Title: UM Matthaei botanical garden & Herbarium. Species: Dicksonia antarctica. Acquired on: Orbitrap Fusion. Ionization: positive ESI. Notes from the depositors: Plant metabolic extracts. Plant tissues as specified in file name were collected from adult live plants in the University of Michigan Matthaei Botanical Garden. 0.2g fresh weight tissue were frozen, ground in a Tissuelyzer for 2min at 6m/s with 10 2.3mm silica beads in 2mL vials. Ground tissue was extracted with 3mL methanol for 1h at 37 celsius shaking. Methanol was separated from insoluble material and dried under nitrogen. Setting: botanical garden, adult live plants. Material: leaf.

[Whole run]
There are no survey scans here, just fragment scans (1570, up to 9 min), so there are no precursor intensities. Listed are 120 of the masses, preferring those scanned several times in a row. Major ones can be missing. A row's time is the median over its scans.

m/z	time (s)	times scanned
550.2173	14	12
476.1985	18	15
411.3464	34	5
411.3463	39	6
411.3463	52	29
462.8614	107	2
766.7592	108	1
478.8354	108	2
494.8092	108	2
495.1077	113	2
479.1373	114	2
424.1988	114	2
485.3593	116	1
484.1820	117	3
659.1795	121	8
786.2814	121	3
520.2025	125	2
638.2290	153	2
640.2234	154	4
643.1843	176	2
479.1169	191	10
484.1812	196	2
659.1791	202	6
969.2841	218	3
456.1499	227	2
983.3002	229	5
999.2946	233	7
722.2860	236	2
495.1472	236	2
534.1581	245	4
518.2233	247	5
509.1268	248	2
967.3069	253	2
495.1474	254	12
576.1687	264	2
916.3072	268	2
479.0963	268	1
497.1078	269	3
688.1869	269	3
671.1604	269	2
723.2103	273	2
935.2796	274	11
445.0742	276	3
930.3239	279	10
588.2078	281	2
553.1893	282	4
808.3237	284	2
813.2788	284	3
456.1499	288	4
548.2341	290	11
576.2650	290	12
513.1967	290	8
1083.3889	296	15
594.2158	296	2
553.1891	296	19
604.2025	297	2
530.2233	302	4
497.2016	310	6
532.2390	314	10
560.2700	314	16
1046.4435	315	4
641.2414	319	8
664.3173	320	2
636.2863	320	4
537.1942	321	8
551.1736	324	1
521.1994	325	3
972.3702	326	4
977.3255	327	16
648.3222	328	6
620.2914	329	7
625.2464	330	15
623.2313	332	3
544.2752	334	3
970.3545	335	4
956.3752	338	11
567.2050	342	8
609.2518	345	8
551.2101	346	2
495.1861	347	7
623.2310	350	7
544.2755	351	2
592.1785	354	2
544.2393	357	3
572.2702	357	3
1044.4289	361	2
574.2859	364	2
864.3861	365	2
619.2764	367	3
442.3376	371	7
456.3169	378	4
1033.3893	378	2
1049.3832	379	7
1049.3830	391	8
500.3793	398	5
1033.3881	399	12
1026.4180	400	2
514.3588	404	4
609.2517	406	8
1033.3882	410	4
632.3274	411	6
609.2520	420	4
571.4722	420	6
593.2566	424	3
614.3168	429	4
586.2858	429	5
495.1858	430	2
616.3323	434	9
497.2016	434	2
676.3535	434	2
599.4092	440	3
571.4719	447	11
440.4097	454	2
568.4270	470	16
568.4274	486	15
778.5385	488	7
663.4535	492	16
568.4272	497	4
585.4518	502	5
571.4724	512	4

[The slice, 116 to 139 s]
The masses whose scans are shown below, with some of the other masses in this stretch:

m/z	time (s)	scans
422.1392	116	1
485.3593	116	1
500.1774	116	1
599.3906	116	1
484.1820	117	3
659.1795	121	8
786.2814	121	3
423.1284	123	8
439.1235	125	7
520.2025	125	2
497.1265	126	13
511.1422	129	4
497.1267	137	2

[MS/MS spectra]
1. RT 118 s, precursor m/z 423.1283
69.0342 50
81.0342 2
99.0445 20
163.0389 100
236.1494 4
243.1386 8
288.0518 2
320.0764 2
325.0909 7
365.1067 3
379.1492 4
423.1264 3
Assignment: [M+H-H2O]+ of C20H24O11; a weak lead is C=C(CCO)C(=O)OCC1OC(OC(=O)C=Cc2ccc(O)c(O)c2)C(O)C(O)C1O or something close to it. Confidence 0.51.
Structure candidates for C20H24O11 [M+H-H2O]+, most likely first: C=C(CCO)C(=O)OCC1OC(OC(=O)C=Cc2ccc(O)c(O)c2)C(O)C(O)C1O, p=0.41; not listed, p=0.59
Peak assignments: 423.1264 C20H23O10+ precursor; 325.0909 C15H17O8+ (loss of C5H6O2); 243.1386 C16H19O2+; 99.0445 C5H7O2+; 69.0342 C4H5O+

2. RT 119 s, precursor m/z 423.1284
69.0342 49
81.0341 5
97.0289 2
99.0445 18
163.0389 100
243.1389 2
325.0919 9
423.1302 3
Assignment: [M+H-H2O]+ of C20H24O11; a weak lead is C=C(CCO)C(=O)OCC1OC(OC(=O)C=Cc2ccc(O)c(O)c2)C(O)C(O)C1O or something close to it. Confidence 0.51.
Structure candidates for C20H24O11 [M+H-H2O]+, most likely first: C=C(CCO)C(=O)OCC1OC(OC(=O)C=Cc2ccc(O)c(O)c2)C(O)C(O)C1O, p=0.41; not listed, p=0.59
Peak assignments: 423.1302 C20H23O10+ precursor; 325.0919 C15H17O8+ (loss of C5H6O2); 99.0445 C5H7O2+; 81.0341 C5H5O+; 69.0342 C4H5O+

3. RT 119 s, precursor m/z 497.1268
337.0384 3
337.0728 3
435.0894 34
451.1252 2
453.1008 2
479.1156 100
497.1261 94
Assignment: Ion formula probably C20H26NaO13+. Another ion of the same compound would help confirm this. Confidence 0.51.
Peak assignments: 497.1261 C20H26NaO13+ precursor; 479.1156 C20H24NaO12+ (loss of H2O); 435.0894 C18H20NaO11+ (loss of C2H6O2)

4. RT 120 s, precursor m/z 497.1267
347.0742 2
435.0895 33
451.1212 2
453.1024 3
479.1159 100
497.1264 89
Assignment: Candidate ion formulas, none certain: C15H30O16P+, score 0.50; C20H26NaO13+, score 0.49. Precursor loses H2O to 479.1159.

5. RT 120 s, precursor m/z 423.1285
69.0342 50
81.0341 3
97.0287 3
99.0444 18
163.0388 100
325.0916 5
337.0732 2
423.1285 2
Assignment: [M+H-H2O]+ of C20H24O11; a weak lead is C=C(CCO)C(=O)OCC1OC(OC(=O)C=Cc2ccc(O)c(O)c2)C(O)C(O)C1O or something close to it. Confidence 0.51.
Structure candidates for C20H24O11 [M+H-H2O]+, most likely first: C=C(CCO)C(=O)OCC1OC(OC(=O)C=Cc2ccc(O)c(O)c2)C(O)C(O)C1O, p=0.41; not listed, p=0.59
Peak assignments: 423.1285 C20H23O10+ precursor; 325.0916 C15H17O8+ (loss of C5H6O2); 99.0444 C5H7O2+; 69.0342 C4H5O+

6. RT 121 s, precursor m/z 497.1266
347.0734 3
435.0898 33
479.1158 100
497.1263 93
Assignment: Ion formula probably C20H26NaO13+. Another ion of the same compound would help confirm this. Confidence 0.78.
Peak assignments: 497.1263 C20H26NaO13+ precursor; 479.1158 C20H24NaO12+ (loss of H2O); 435.0898 C18H20NaO11+ (loss of C2H6O2)

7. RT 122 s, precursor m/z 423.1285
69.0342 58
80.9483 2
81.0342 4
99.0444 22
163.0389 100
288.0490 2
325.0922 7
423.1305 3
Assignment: [M+H-H2O]+ of C20H24O11; a weak lead is C=C(CCO)C(=O)OCC1OC(OC(=O)C=Cc2ccc(O)c(O)c2)C(O)C(O)C1O or something close to it. Confidence 0.51.
Structure candidates for C20H24O11 [M+H-H2O]+, most likely first: C=C(CCO)C(=O)OCC1OC(OC(=O)C=Cc2ccc(O)c(O)c2)C(O)C(O)C1O, p=0.41; not listed, p=0.59
Peak assignments: 423.1305 C20H23O10+ precursor; 325.0922 C15H17O8+ (loss of C5H6O2); 99.0444 C5H7O2+; 81.0342 C5H5O+; 69.0342 C4H5O+

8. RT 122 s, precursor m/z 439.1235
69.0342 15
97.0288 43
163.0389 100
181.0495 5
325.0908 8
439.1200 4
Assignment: Likely formula C20H22O11 ([M+H]+, ion C20H23O11+). Confidence 0.82.
Structure candidates for C20H22O11 [M+H]+, most likely first: O=C(C=Cc1ccc(O)c(O)c1)OCC1OC(OCC2=CCOC2=O)C(O)C(O)C1O (in silico), p=0.14; not listed, p=0.86
Peak assignments: 439.1200 C20H23O11+ precursor; 325.0908 C15H17O8+; 181.0495 C9H9O4+; 97.0288 C5H5O2+; 69.0342 C4H5O+

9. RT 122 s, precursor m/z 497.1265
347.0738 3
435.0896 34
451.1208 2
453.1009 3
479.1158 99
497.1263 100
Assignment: Ion formula probably C20H26NaO13+. Another ion of the same compound would help confirm this. Confidence 0.81.
Peak assignments: 497.1263 C20H26NaO13+ precursor; 479.1158 C20H24NaO12+ (loss of H2O); 435.0896 C18H20NaO11+ (loss of C2H6O2)

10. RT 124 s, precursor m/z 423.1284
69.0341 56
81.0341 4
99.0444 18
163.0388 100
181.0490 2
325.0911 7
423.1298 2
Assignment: [M+H-H2O]+ of C20H24O11; a weak lead is C=C(CCO)C(=O)OCC1OC(OC(=O)C=Cc2ccc(O)c(O)c2)C(O)C(O)C1O or something close to it. Confidence 0.51.
Structure candidates for C20H24O11 [M+H-H2O]+, most likely first: C=C(CCO)C(=O)OCC1OC(OC(=O)C=Cc2ccc(O)c(O)c2)C(O)C(O)C1O, p=0.41; not listed, p=0.59
Peak assignments: 423.1298 C20H23O10+ precursor; 325.0911 C15H17O8+ (loss of C5H6O2); 99.0444 C5H7O2+; 81.0341 C5H5O+; 69.0341 C4H5O+

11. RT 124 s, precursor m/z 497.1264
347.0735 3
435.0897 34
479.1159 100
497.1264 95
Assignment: Ion formula probably C20H26NaO13+. Another ion of the same compound would help confirm this. Confidence 0.81.
Peak assignments: 497.1264 C20H26NaO13+ precursor; 479.1159 C20H24NaO12+ (loss of H2O); 435.0897 C18H20NaO11+ (loss of C2H6O2)

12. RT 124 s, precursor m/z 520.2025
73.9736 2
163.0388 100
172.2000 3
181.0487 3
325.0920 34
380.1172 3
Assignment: Ion formula C22H34NO13+; adduct and structure open. Confidence 0.93.
Structure candidates for C22H30O13 [M+NH4]+, most likely first: Cibotiumbaroside b, COC1CC(O)(COC2OC(CO)C(OC(=O)C=Cc3ccc(O)c(O)c3)C(O)C2O)C(OC)O1, p=0.16; not listed, p=0.84
Peak assignments: 325.0920 C15H17O8+

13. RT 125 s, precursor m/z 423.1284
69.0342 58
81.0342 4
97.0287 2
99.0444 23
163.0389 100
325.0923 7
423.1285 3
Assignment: [M+H-H2O]+ of C20H24O11; a weak lead is C=C(CCO)C(=O)OCC1OC(OC(=O)C=Cc2ccc(O)c(O)c2)C(O)C(O)C1O or something close to it. Confidence 0.51.
Structure candidates for C20H24O11 [M+H-H2O]+, most likely first: C=C(CCO)C(=O)OCC1OC(OC(=O)C=Cc2ccc(O)c(O)c2)C(O)C(O)C1O, p=0.41; not listed, p=0.59
Peak assignments: 423.1285 C20H23O10+ precursor; 325.0923 C15H17O8+ (loss of C5H6O2); 99.0444 C5H7O2+; 69.0342 C4H5O+

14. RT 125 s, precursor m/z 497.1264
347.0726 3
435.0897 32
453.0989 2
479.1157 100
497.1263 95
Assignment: Ion formula probably C20H26NaO13+. Another ion of the same compound would help confirm this. Confidence 0.66.
Peak assignments: 497.1263 C20H26NaO13+ precursor; 479.1157 C20H24NaO12+ (loss of H2O); 435.0897 C18H20NaO11+ (loss of C2H6O2)

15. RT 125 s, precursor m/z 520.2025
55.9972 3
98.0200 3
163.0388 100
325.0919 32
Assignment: Likely formula C22H30O13 ([M+NH4]+, ion C22H34NO13+). Confidence 0.81.
Structure candidates for C22H30O13 [M+NH4]+, most likely first: Cibotiumbaroside b, COC1CC(O)(COC2OC(CO)C(OC(=O)C=Cc3ccc(O)c(O)c3)C(O)C2O)C(OC)O1, p=0.26; not listed, p=0.74
Peak assignments: 325.0919 C15H17O8+

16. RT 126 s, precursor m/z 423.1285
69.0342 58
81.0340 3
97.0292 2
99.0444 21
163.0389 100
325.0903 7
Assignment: [M+H-H2O]+ of C20H24O11; a weak lead is C=C(CCO)C(=O)OCC1OC(OC(=O)C=Cc2ccc(O)c(O)c2)C(O)C(O)C1O or something close to it. Confidence 0.51.
Structure candidates for C20H24O11 [M+H-H2O]+, most likely first: C=C(CCO)C(=O)OCC1OC(OC(=O)C=Cc2ccc(O)c(O)c2)C(O)C(O)C1O, p=0.41; not listed, p=0.59
Peak assignments: 99.0444 C5H7O2+; 69.0342 C4H5O+

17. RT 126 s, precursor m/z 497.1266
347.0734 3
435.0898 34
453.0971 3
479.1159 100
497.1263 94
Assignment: Ion formula probably C20H26NaO13+. Another ion of the same compound would help confirm this. Confidence 0.63.
Peak assignments: 497.1263 C20H26NaO13+ precursor; 479.1159 C20H24NaO12+ (loss of H2O); 435.0898 C18H20NaO11+ (loss of C2H6O2)

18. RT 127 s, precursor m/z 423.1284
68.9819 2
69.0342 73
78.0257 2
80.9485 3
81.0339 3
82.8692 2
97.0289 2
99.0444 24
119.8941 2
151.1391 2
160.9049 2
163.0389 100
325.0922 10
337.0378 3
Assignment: [M+H-H2O]+ of C20H24O11; a weak lead is C=C(CCO)C(=O)OCC1OC(OC(=O)C=Cc2ccc(O)c(O)c2)C(O)C(O)C1O or something close to it. Confidence 0.51.
Structure candidates for C20H24O11 [M+H-H2O]+, most likely first: C=C(CCO)C(=O)OCC1OC(OC(=O)C=Cc2ccc(O)c(O)c2)C(O)C(O)C1O, p=0.41; not listed, p=0.59
Peak assignments: 325.0922 C15H17O8+ (loss of C5H6O2); 99.0444 C5H7O2+; 69.0342 C4H5O+

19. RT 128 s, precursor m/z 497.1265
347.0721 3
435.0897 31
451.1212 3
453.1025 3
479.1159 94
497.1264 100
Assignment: Ion formula probably C20H26NaO13+. Another ion of the same compound would help confirm this. Confidence 0.63.
Peak assignments: 497.1264 C20H26NaO13+ precursor; 479.1159 C20H24NaO12+ (loss of H2O); 435.0897 C18H20NaO11+ (loss of C2H6O2)

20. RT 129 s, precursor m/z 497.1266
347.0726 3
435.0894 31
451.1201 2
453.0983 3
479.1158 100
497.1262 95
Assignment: Ion formula probably C20H26NaO13+. Another ion of the same compound would help confirm this. Confidence 0.70.
Peak assignments: 497.1262 C20H26NaO13+ precursor; 479.1158 C20H24NaO12+ (loss of H2O); 435.0894 C18H20NaO11+ (loss of C2H6O2)

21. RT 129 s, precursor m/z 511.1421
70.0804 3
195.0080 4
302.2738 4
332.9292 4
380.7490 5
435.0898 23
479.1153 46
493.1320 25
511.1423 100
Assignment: Ion formula probably C21H28NaO13+. Confidence 0.62.
Peak assignments: 511.1423 C21H28NaO13+ precursor; 493.1320 C21H26NaO12+ (loss of H2O); 479.1153 C20H24NaO12+ (loss of CH4O); 435.0898 C18H20NaO11+ (loss of C3H8O2)

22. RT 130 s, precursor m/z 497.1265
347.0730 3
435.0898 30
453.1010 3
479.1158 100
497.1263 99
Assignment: Ion formula probably C20H26NaO13+. Another ion of the same compound would help confirm this. Confidence 0.67.
Peak assignments: 497.1263 C20H26NaO13+ precursor; 479.1158 C20H24NaO12+ (loss of H2O); 435.0898 C18H20NaO11+ (loss of C2H6O2)

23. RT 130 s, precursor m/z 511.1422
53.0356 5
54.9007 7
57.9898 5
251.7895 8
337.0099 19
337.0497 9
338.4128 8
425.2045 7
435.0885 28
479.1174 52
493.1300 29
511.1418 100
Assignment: Candidate ion formulas, none certain: C25H21F2N4O6+, score 0.16. Precursor loses CH4O to 479.1174.

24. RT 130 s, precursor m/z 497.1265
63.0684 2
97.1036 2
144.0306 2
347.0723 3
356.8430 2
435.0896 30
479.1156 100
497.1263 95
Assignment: Candidate ion formulas, none certain: C20H26NaO13+, score 0.82. The first would be C20H26O13 as [M+Na]+. Assuming C20H26NaO13+: peaks explained: 479.1156 C20H24NaO12+, 435.0896 C18H20NaO11+. Precursor loses H2O to 479.1156.

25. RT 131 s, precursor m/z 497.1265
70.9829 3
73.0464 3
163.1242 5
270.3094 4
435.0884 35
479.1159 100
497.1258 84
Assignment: Ion formula probably C20H26NaO13+. Another ion of the same compound would help confirm this. Confidence 0.56.
Peak assignments: 497.1258 C20H26NaO13+ precursor; 479.1159 C20H24NaO12+ (loss of H2O); 435.0884 C18H20NaO11+ (loss of C2H6O2)

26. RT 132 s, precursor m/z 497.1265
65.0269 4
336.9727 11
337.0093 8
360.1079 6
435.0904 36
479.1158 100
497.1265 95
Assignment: Ion formula probably C20H26NaO13+. Another ion of the same compound would help confirm this. Confidence 0.51.
Peak assignments: 497.1265 C20H26NaO13+ precursor; 479.1158 C20H24NaO12+ (loss of H2O)

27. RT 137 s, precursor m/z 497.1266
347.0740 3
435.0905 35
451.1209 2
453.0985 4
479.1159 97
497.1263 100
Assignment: Ion formula probably C20H26NaO13+. Another ion of the same compound would help confirm this. Confidence 0.90.
Peak assignments: 497.1263 C20H26NaO13+ precursor; 479.1159 C20H24NaO12+ (loss of H2O)

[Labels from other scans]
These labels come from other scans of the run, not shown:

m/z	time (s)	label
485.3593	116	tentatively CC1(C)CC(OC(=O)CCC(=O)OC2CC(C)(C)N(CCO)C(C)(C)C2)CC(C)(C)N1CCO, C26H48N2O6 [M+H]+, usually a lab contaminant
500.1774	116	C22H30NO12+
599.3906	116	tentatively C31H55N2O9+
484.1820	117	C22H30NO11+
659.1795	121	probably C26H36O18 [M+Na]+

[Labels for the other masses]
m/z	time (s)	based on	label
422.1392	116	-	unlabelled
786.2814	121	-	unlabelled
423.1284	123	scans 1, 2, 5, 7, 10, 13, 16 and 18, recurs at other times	tentatively C=C(CCO)C(=O)OCC1OC(OC(=O)C=Cc2ccc(O)c(O)c2)C(O)C(O)C1O or an isomer, C20H24O11 [M+H-H2O]+ (perhaps background, or a peak's tail)
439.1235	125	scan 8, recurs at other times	probably C20H22O11 [M+H]+ (perhaps background, or a peak's tail)
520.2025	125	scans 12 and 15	probably C22H30O13 [M+NH4]+
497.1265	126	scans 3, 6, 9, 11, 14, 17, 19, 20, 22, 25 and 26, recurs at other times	tentatively C20H26NaO13+ (perhaps background, or a peak's tail)
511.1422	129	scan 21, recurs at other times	tentatively C21H28NaO13+ (perhaps background, or a peak's tail)
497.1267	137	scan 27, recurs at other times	tentatively C20H26NaO13+ (perhaps background, or a peak's tail)